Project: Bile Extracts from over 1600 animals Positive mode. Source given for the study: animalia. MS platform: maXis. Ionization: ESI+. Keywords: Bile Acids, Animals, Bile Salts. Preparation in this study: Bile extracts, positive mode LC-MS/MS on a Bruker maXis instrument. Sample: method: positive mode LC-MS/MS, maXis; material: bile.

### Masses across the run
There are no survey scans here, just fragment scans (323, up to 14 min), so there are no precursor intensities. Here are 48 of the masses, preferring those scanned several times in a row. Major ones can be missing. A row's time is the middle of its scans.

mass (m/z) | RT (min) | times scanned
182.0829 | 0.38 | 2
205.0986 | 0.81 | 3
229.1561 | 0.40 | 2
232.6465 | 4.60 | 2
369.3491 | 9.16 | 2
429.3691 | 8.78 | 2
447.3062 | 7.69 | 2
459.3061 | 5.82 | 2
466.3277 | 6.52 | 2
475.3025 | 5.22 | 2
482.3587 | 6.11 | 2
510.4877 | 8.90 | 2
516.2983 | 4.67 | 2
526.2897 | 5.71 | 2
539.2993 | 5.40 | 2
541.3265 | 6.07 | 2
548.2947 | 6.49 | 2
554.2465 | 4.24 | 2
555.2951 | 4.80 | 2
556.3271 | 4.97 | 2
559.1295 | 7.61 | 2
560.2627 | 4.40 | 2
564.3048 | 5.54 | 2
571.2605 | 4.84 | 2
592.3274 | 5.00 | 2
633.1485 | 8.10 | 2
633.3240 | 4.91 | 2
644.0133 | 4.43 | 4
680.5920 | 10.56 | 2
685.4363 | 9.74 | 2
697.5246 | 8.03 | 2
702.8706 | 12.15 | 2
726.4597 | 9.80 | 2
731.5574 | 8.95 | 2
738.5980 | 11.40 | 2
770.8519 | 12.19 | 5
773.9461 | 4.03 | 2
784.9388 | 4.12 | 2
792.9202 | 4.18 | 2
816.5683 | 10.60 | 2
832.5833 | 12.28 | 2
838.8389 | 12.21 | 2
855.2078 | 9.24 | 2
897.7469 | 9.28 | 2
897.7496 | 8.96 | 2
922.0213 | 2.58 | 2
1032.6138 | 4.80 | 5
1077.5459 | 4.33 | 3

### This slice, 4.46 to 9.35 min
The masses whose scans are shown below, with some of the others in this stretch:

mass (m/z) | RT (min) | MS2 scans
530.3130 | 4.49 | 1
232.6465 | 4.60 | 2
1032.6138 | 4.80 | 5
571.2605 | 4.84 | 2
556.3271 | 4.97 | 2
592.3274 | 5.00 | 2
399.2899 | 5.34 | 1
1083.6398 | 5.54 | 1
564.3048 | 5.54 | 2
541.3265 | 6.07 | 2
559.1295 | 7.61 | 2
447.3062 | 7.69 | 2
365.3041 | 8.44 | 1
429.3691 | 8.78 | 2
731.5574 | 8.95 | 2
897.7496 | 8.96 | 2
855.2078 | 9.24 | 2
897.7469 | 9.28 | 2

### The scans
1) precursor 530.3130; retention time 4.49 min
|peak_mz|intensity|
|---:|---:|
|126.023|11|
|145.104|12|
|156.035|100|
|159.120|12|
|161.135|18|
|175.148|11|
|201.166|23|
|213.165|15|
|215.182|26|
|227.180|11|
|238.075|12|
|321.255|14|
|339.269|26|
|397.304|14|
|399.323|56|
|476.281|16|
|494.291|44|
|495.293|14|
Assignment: Likely formula C27H47NO7S ([M+H]+, ion C27H48NO7S+).

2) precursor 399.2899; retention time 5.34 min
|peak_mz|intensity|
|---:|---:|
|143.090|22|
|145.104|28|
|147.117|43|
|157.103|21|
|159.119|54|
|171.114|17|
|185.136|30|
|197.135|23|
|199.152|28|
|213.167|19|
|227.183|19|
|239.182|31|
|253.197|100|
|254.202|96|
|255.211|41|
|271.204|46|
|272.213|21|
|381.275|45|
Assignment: Ion formula C26H39O3+; adduct and structure open. A better scan would help confirm this.

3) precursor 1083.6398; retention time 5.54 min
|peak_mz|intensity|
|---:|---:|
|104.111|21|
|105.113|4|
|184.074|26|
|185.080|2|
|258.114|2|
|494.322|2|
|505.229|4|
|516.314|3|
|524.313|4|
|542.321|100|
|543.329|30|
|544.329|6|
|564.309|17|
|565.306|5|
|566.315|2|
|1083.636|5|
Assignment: Best ion formula, uncertain: C56H97N2O14P2+. Some main peaks are unassigned, so the spectrum may be mixed.

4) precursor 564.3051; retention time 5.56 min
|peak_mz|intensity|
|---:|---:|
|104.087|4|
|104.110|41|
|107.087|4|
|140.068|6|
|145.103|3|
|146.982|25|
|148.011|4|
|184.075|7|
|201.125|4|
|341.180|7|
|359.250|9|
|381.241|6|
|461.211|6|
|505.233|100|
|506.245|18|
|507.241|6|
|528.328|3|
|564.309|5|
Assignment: Tentatively the lipid LPC 20:5 (C28H48NO7P, [M+Na]+).
Peak formulas, by exact mass: 140.068 C5H11NNaO2+ | 146.982 C2H5NaO4P+ | 184.075 C12H10NO+ | 505.233 C25H39NaO7P+ (C3H9N lost) | 564.309 C28H48NNaO7P+ precursor

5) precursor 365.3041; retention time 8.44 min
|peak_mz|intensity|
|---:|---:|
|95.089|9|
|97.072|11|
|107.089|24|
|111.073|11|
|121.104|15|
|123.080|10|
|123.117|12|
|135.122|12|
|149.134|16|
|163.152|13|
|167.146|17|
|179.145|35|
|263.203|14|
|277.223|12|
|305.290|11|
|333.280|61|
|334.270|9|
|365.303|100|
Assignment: Best ion formula, uncertain: C23H41O3+.

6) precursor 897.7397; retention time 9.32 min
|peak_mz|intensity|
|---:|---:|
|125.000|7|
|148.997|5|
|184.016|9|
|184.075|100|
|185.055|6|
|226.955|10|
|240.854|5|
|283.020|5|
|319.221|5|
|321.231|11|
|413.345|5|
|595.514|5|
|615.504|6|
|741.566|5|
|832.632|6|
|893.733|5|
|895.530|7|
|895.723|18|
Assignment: Likely the lipid PC O-44:4 (C52H98NO7P, [M+NH4]+).
Peak formulas, by exact mass: 125.000 C2H6O4P+ | 184.016 C7H7NO3P+ | 184.075 C12H10NO+ | 185.055 C7H9N2O4+ | 595.514 C32H72N2O5P+

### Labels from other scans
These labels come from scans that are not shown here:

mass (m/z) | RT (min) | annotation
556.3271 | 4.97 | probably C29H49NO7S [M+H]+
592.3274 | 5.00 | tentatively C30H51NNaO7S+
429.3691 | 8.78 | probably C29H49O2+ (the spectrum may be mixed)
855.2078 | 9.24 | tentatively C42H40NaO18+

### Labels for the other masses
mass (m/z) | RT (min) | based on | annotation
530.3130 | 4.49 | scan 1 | probably C27H47NO7S [M+H]+
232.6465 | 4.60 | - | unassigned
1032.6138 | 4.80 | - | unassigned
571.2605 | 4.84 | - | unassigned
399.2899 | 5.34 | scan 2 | probably C26H39O3+
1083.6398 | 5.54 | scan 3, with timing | probably [2M+H]+ of the molecule that gives 564.3048 (tentatively LPC 20:5)
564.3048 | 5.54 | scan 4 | tentatively LPC 20:5, C28H48NO7P [M+Na]+
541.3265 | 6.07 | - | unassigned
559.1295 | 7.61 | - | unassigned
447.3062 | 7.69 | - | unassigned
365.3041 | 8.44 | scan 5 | tentatively C23H41O3+
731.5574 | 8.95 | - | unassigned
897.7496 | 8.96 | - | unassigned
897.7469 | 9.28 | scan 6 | likely PC O-44:4, C52H98NO7P [M+NH4]+

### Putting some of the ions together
- At 5.54 min, 2 masses probably come from one molecule, tentatively LPC 20:5 (C28H48NO7P): 564.3048 [M+Na]+ and 1083.6398 [2M+H]+.